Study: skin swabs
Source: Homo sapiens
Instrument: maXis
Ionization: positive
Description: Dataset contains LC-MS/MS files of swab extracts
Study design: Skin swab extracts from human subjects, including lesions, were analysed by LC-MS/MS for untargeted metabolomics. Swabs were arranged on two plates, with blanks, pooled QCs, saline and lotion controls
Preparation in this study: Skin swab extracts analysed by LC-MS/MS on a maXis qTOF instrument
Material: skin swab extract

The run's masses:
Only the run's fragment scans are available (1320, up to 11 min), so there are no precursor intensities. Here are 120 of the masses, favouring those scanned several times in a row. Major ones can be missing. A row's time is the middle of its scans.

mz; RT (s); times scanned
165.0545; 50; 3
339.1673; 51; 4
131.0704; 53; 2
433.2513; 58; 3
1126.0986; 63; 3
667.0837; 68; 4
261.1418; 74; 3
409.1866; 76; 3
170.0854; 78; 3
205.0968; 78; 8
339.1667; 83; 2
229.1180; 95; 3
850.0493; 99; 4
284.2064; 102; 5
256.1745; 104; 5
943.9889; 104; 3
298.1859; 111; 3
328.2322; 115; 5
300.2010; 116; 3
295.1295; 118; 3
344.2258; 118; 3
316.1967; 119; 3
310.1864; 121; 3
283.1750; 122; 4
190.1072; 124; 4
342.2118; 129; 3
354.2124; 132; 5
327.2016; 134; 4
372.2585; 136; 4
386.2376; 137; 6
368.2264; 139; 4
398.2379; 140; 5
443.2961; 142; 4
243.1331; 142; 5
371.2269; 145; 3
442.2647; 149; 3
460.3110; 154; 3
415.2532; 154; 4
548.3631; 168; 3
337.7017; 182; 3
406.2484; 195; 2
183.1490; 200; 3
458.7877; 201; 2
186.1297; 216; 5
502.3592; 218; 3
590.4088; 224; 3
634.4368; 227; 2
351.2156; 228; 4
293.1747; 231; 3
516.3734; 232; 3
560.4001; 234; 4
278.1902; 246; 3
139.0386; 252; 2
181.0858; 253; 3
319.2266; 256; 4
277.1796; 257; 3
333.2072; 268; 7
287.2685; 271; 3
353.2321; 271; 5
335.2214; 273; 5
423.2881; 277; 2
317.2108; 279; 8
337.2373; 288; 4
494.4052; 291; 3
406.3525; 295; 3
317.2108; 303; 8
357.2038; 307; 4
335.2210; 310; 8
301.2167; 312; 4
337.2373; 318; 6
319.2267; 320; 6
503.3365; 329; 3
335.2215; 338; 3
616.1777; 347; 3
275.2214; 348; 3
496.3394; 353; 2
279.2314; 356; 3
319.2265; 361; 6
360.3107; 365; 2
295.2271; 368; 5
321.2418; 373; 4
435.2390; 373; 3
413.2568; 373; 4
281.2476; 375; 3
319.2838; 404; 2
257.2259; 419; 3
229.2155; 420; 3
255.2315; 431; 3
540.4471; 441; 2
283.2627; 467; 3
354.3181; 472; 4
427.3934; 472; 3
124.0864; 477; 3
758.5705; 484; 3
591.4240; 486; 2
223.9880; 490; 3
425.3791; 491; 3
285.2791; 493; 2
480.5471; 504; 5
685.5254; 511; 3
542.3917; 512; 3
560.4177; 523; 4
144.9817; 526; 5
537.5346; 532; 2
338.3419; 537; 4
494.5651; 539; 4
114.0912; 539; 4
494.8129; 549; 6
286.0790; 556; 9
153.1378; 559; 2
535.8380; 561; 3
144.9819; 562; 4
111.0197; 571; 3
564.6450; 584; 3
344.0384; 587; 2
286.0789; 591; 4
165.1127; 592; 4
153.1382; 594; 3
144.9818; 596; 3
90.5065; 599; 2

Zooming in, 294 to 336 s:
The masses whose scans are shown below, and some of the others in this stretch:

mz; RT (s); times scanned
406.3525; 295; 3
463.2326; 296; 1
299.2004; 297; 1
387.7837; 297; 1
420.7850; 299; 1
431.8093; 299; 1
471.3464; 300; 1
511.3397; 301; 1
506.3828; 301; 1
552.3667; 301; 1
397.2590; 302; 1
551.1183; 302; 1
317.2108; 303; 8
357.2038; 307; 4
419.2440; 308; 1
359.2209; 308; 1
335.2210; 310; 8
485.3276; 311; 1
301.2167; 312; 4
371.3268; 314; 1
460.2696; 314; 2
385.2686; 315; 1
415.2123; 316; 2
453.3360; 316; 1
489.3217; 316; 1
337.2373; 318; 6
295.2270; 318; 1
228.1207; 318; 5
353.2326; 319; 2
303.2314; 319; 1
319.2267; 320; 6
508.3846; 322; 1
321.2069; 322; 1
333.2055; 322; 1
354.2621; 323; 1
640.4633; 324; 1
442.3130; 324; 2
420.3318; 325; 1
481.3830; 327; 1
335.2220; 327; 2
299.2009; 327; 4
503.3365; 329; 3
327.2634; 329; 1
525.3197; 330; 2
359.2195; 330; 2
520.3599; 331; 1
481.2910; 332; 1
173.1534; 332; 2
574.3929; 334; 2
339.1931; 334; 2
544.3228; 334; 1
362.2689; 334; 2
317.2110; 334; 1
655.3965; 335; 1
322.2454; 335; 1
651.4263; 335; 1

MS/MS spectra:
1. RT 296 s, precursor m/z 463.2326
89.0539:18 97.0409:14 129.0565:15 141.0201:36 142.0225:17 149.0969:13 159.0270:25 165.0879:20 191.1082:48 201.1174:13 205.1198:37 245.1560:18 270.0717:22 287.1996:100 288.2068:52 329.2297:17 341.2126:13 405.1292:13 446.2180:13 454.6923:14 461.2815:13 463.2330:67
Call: Mass differences fit C6H8O6 to 287.1996. Low-mass fragments fit 97.0409 C4H5N2O+.

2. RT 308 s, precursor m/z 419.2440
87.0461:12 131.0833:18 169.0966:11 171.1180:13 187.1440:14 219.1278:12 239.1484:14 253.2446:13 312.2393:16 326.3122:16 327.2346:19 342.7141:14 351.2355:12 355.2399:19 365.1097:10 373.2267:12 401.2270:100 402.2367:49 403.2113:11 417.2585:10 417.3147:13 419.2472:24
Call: Likely formula C24H34O6 ([M+H]+, ion C24H35O6+). This scan alone may not settle the call. Confidence 0.72.
Peak assignments:
  419.2472 precursor
  403.2113 C23H31O6+ loss of CH4
  401.2270 C24H33O5+ loss of H2O
  327.2346 C22H31O2+ loss of C2H4O4
  239.1484 C10H23O6+
  171.1180 C13H15+

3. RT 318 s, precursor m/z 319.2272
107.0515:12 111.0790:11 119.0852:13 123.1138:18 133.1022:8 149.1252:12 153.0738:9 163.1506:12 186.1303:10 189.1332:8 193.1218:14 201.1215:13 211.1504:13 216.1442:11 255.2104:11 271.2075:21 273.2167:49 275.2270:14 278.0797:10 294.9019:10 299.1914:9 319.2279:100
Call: Best ion formula, uncertain: C20H31O3+.

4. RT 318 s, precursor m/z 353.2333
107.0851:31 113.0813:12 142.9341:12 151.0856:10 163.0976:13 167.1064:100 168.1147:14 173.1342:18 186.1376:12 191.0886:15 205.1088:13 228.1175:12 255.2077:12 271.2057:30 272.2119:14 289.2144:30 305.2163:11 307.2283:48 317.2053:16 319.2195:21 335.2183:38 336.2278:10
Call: Likely formula C20H32O5 ([M+H]+, ion C20H33O5+). Confidence 0.77.
Chance of each structure for C20H32O5 [M+H]+:
  CC1(C(=O)O)CCCC2(C)C3CCC4(O)CC3(CCC12)CC4(O)CO (0.15)
  something else (0.85)
Peak assignments:
  335.2183 C20H31O4+ loss of H2O
  307.2283 C19H31O3+ loss of CH2O2
  289.2144 C19H29O2+ loss of CH2O2 + H2O
  271.2057 C19H27O+
  255.2077 C19H27+
  205.1088 C9H17O5+
  173.1342 C13H17+
  167.1064 C10H15O2+
  163.0976 C7H15O4+
  107.0851 C8H11+

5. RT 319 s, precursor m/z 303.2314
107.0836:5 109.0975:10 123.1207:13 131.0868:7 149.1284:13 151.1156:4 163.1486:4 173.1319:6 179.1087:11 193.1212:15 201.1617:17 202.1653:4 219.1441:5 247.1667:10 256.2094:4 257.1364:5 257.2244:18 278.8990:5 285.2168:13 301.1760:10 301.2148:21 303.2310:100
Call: Ion formula C20H31O2+; adduct and structure open.

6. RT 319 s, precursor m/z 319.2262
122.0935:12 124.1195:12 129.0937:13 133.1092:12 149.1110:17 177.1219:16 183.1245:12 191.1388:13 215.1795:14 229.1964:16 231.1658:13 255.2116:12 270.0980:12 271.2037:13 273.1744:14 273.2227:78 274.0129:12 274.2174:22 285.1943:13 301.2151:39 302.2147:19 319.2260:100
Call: Likely formula C20H30O3 ([M+H]+, ion C20H31O3+).

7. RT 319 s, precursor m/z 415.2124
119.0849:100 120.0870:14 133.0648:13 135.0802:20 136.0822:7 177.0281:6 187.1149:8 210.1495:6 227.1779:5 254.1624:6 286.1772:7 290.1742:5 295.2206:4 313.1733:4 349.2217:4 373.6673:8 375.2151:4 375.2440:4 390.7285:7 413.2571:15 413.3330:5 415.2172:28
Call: Likely formula C24H30O6 ([M+H]+, ion C24H31O6+). Confidence 0.80.
Peak assignments:
  227.1779 C17H23+
  135.0802 C9H11O+
  133.0648 C9H9O+
  119.0849 C9H11+

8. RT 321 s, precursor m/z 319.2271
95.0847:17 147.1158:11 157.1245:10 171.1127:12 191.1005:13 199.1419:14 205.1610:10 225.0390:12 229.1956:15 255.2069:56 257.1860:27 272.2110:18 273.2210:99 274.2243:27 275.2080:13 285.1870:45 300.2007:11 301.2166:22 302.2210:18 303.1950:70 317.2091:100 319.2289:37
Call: Ion formula C20H31O3+; adduct and structure open. Confidence 0.99.
Chance of each structure for C20H30O3 [M+H]+:
  Isosteviol, CC12CCC3C(CCC4C(C)(C(=O)O)CCCC34C)(CC1=O)C2 (0.13)
  something else (0.87)
Peak assignments:
  319.2289 precursor
  303.1950 C19H27O3+ loss of CH4
  301.2166 C20H29O2+ loss of H2O
  285.1870 C19H25O2+
  273.2210 C19H29O+ loss of CH2O2
  229.1956 C17H25+ loss of C3H6O3
  147.1158 C11H15+
  95.0847 C7H11+

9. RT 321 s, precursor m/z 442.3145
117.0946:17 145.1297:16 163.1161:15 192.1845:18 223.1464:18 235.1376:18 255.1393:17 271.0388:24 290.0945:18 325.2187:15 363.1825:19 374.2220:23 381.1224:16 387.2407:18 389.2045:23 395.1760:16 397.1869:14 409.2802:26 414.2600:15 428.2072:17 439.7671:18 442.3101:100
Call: Ion formula C22H45NNaO6+; adduct and structure open. Another ion of the same compound would help confirm this. Some main peaks are unassigned, so the spectrum may be mixed.

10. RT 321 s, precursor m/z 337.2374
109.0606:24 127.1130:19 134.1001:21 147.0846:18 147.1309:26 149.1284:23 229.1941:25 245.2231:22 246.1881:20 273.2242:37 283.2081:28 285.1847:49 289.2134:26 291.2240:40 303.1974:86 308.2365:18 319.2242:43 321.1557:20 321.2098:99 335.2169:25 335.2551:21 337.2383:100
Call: Best ion formula, uncertain: C20H33O4+.

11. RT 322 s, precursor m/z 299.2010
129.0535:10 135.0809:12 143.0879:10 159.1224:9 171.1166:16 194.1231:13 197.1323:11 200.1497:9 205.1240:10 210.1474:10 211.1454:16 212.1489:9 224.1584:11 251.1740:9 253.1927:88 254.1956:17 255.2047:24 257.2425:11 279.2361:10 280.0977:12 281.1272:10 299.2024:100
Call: Best ion formula, uncertain: C20H27O2+.

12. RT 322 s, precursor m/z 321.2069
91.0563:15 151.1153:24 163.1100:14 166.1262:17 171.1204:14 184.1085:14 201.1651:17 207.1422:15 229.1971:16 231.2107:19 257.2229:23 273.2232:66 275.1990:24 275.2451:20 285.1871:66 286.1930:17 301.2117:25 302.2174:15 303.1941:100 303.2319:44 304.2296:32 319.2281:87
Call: Best ion formula, uncertain: C19H29O4+.

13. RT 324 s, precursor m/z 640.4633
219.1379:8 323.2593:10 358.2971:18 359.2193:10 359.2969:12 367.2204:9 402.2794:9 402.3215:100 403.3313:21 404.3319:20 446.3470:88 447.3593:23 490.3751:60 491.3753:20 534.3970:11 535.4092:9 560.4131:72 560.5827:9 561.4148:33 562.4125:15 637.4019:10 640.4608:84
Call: Mass differences fit C6H6 to 562.4125. Tentative formulas, best first: C36H67NO6P+ 0.33; C39H62NO6+ 0.24.

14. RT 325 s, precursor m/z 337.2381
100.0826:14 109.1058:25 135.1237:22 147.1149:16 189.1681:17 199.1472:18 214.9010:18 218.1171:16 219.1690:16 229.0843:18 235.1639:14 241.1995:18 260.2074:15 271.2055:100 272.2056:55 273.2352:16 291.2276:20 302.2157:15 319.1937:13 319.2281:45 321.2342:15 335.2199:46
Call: Best ion formula, uncertain: C20H33O4+. Some main peaks are unassigned, so the spectrum may be mixed.

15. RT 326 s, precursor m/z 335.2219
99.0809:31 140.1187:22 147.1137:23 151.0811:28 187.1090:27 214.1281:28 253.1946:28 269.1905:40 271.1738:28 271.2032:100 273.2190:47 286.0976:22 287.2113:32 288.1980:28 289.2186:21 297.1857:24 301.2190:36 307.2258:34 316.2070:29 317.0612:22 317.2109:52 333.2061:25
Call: Mass differences fit H2O to 317.2109, CO to 307.2258, CH2O2 to 289.2186, CH2O2 + H2O to 271.2032.

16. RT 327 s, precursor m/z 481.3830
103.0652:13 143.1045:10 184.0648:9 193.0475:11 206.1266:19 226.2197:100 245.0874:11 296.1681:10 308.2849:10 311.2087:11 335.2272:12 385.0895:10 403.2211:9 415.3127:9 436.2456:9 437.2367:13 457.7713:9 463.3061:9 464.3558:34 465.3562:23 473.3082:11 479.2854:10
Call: Best ion formula, uncertain: C24H53N2O7+. Another ion of the same compound would help confirm this. Some main peaks are unassigned, so the spectrum may be mixed.

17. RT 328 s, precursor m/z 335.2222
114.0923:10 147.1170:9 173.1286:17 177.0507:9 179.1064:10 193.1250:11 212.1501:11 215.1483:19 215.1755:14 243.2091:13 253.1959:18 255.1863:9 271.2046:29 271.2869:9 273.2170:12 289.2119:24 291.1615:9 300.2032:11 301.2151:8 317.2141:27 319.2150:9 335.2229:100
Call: Likely formula C20H30O4 ([M+H]+, ion C20H31O4+).

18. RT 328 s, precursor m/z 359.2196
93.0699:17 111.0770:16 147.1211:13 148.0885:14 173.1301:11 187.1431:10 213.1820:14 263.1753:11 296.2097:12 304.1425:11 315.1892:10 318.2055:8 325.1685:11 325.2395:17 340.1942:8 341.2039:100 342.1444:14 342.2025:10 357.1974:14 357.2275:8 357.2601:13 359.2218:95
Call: Ion formula C20H32NaO4+; adduct and structure open. This scan alone may not settle the call.

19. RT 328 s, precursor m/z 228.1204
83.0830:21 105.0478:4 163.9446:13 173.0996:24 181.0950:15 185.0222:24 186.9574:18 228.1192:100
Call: Ion formula C9H19NNaO4+; adduct and structure open. Another ion of the same compound would help confirm this.

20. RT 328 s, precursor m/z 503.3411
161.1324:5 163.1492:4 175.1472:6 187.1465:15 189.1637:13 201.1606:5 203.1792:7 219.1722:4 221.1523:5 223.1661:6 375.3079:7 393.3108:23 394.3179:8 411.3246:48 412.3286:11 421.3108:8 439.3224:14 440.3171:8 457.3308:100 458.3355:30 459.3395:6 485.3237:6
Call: Likely formula C30H46O6 ([M+H]+, ion C30H47O6+). Confidence 0.88.
Chance of each structure for C30H46O6 [M+H]+:
  Medicagenic acid, CC1(C)CCC2(C(=O)O)CCC3(C)C(=CCC4C5(C)CC(O)C(O)C(C)(C(=O)O)C5CCC43C)C2C1 (0.11)
  CC1(C)CCC2(C(=O)O)CCC3(C)C(=CCC4C(C)(CC(=O)O)C(C(C)(C)C(=O)O)CCC43C)C2C1 (0.04)
  C=C(C)C1CCC2(C(=O)O)CCC3(C)C(CCC4C(C)(CC(=O)O)C(C(C)(C)C(=O)O)CCC43C)C12 (0.04)
  something else (0.81)
Peak assignments:
  485.3237 C30H45O5+ loss of H2O
  457.3308 C29H45O4+ loss of CH2O2
  439.3224 C29H43O3+ loss of CH2O2 + H2O
  421.3108 C29H41O2+
  411.3246 C28H43O2+ loss of C2H4O4
  393.3108 C28H41O+
  221.1523 C14H21O2+
  219.1722 C15H23O+
  203.1792 C15H23+
  189.1637 C14H21+
  187.1465 C14H19+
  175.1472 C13H19+
  161.1324 C12H17+

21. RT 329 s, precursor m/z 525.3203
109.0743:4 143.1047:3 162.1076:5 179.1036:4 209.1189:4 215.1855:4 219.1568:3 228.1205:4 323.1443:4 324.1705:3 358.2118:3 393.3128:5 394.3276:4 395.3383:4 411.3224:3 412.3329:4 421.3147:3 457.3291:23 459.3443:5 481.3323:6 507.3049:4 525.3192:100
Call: Elutes with scan 20, and the two masses fit one molecule, C30H46O6, as [M+H]+ there and [M+Na]+ here. That would make the ion C30H46NaO6+.
Peak assignments:
  525.3192 precursor
  507.3049 C30H44NaO5+ loss of H2O
  481.3323 C29H46NaO4+ loss of CO2
  323.1443 C15H24NaO6+
  219.1568 C11H23O4+
  209.1189 C12H17O3+
  179.1036 C9H16NaO2+
  143.1047 C8H15O2+

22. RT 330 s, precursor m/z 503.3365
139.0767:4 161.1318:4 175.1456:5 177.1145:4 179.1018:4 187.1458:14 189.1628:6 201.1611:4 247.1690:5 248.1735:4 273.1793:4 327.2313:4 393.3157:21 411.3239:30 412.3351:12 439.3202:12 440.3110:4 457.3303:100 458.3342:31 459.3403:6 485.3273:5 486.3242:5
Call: Likely formula C30H46O6 ([M+H]+, ion C30H47O6+). Confidence 0.85.
Chance of each structure for C30H46O6 [M+H]+:
  CC1(C)CCC2(C(=O)O)CCC3(C)C(=CCC4C(C)(CC(=O)O)C(C(C)(C)C(=O)O)CCC43C)C2C1 (0.14)
  Medicagenic acid, CC1(C)CCC2(C(=O)O)CCC3(C)C(=CCC4C5(C)CC(O)C(O)C(C)(C(=O)O)C5CCC43C)C2C1 (0.08)
  C=C(C)C1CCC2(C(=O)O)CCC3(C)C(CCC4C(C)(CC(=O)O)C(C(C)(C)C(=O)O)CCC43C)C12 (0.04)
  something else (0.74)
Peak assignments:
  485.3273 C30H45O5+ loss of H2O
  457.3303 C29H45O4+ loss of CH2O2
  439.3202 C29H43O3+ loss of CH2O2 + H2O
  411.3239 C28H43O2+ loss of C2H4O4
  393.3157 C28H41O+
  247.1690 C16H23O2+
  189.1628 C14H21+
  187.1458 C14H19+
  161.1318 C12H17+
  139.0767 C8H11O2+

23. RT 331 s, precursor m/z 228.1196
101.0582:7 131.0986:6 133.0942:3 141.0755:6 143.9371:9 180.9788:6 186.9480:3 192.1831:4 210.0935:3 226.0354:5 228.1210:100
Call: Ion formula C9H19NNaO4+; adduct and structure open. Another ion of the same compound would help confirm this.

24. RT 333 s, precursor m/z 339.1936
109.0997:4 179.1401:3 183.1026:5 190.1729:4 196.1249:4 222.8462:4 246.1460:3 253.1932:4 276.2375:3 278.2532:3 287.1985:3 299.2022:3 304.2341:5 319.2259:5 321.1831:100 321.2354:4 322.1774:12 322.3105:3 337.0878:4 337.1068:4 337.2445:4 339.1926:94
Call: Likely formula C20H28O3 ([M+Na]+, ion C20H28NaO3+). This scan alone may not settle the call. Confidence 0.82.
Chance of each structure for C20H28O3 [M+Na]+:
  CC(C)(O)c1ccc2c(c1)CCC1C(C)(C(=O)O)CCCC21C (0.16)
  CC(C)c1ccc2c(c1)C(O)CC1C(C)(C(=O)O)CCCC21C (0.08)
  something else (0.76)
Peak assignments:
  339.1926 precursor
  321.1831 C20H26NaO2+ loss of H2O
  183.1026 C10H15O3+

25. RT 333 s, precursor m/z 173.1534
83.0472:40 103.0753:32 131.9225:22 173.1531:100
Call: Likely formula C10H20O2 ([M+H]+, ion C10H21O2+). Confidence 0.80.
Peak assignments:
  173.1531 precursor
  103.0753 C5H11O2+ loss of C5H10
  83.0472 C5H7O+

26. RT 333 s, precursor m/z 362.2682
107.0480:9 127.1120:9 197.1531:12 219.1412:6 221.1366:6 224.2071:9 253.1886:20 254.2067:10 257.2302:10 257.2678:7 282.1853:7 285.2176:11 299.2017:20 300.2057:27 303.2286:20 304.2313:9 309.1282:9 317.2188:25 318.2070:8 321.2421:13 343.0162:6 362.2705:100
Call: Best ion formula, uncertain: C22H36NO3+. Confidence 0.87.
Chance of each structure for C22H32O3 [M+NH4]+:
  Stenbolone acetate, CC(=O)OC1CCC2C3CCC4CC(=O)C(C)=CC4(C)C3CCC12C (0.10)
  Metenolone acetate, CC(=O)OC1CCC2C3CCC4CC(=O)C=C(C)C4(C)C3CCC12C (0.07)
  something else (0.83)
Peak assignments:
  362.2705 precursor
  321.2421 C20H33O3+ loss of C2H3N
  318.2070 C19H28NO3+ loss of C3H8
  303.2286 C20H31O2+ loss of C2H5NO
  299.2017 C20H27O2+
  285.2176 C20H29O+ loss of C2H7NO2
  282.1853 C19H24NO+
  197.1531 C12H21O2+
  127.1120 C8H15O+
  107.0480 C7H7O+

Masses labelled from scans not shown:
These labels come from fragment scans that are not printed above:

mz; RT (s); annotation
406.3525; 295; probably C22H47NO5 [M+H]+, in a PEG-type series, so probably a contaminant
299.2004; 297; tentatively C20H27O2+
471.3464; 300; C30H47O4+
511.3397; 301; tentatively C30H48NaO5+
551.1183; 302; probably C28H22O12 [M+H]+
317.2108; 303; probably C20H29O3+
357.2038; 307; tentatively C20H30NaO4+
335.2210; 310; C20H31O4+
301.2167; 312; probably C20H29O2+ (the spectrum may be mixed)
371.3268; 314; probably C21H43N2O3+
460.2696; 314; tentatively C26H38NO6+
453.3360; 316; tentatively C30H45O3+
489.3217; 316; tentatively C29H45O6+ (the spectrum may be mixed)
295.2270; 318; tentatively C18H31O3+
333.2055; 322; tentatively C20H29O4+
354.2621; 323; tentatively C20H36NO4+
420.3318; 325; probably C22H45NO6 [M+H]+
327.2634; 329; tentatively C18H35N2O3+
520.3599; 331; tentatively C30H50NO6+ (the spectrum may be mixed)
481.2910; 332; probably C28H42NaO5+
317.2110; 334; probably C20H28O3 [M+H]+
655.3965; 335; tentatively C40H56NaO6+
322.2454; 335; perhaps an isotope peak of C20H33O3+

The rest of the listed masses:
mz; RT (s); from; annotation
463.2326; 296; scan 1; unknown
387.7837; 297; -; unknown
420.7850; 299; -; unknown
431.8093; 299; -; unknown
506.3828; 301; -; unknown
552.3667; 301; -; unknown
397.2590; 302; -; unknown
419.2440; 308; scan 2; probably C24H34O6 [M+H]+
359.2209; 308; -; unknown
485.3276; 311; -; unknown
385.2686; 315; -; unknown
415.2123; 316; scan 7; probably C24H30O6 [M+H]+
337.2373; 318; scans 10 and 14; tentatively C20H33O4+
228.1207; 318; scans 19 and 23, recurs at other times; probably C9H19NNaO4+ (perhaps background, or a peak's tail)
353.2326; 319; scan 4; probably C20H32O5 [M+H]+
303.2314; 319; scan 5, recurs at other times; probably C20H31O2+ (perhaps background, or a peak's tail)
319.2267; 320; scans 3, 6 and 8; probably C20H30O3 [M+H]+
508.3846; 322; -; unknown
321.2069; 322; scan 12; tentatively C19H29O4+
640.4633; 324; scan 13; unknown
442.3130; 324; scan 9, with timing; probably [M+Na]+ of the molecule that gives 420.3318 (C22H45NO6)
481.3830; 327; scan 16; tentatively C24H53N2O7+ (the spectrum may be mixed)
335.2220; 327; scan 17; probably C20H30O4 [M+H]+
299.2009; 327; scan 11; tentatively C20H27O2+
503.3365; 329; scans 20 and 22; probably C30H46O6 [M+H]+
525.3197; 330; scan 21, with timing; probably [M+Na]+ of the molecule that gives 503.3365 (C30H46O6)
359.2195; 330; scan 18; probably C20H32NaO4+
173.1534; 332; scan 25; probably C10H20O2 [M+H]+
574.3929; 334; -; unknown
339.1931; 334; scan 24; probably C20H28O3 [M+Na]+
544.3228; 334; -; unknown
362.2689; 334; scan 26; tentatively C22H36NO3+
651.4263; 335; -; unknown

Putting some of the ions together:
- At 325 s, 2 masses probably come from one molecule, C22H45NO6: 420.3318 [M+H]+ and 442.3130 [M+Na]+.
- At 329 s, 2 masses probably come from one molecule, C30H46O6: 503.3365 [M+H]+ and 525.3197 [M+Na]+.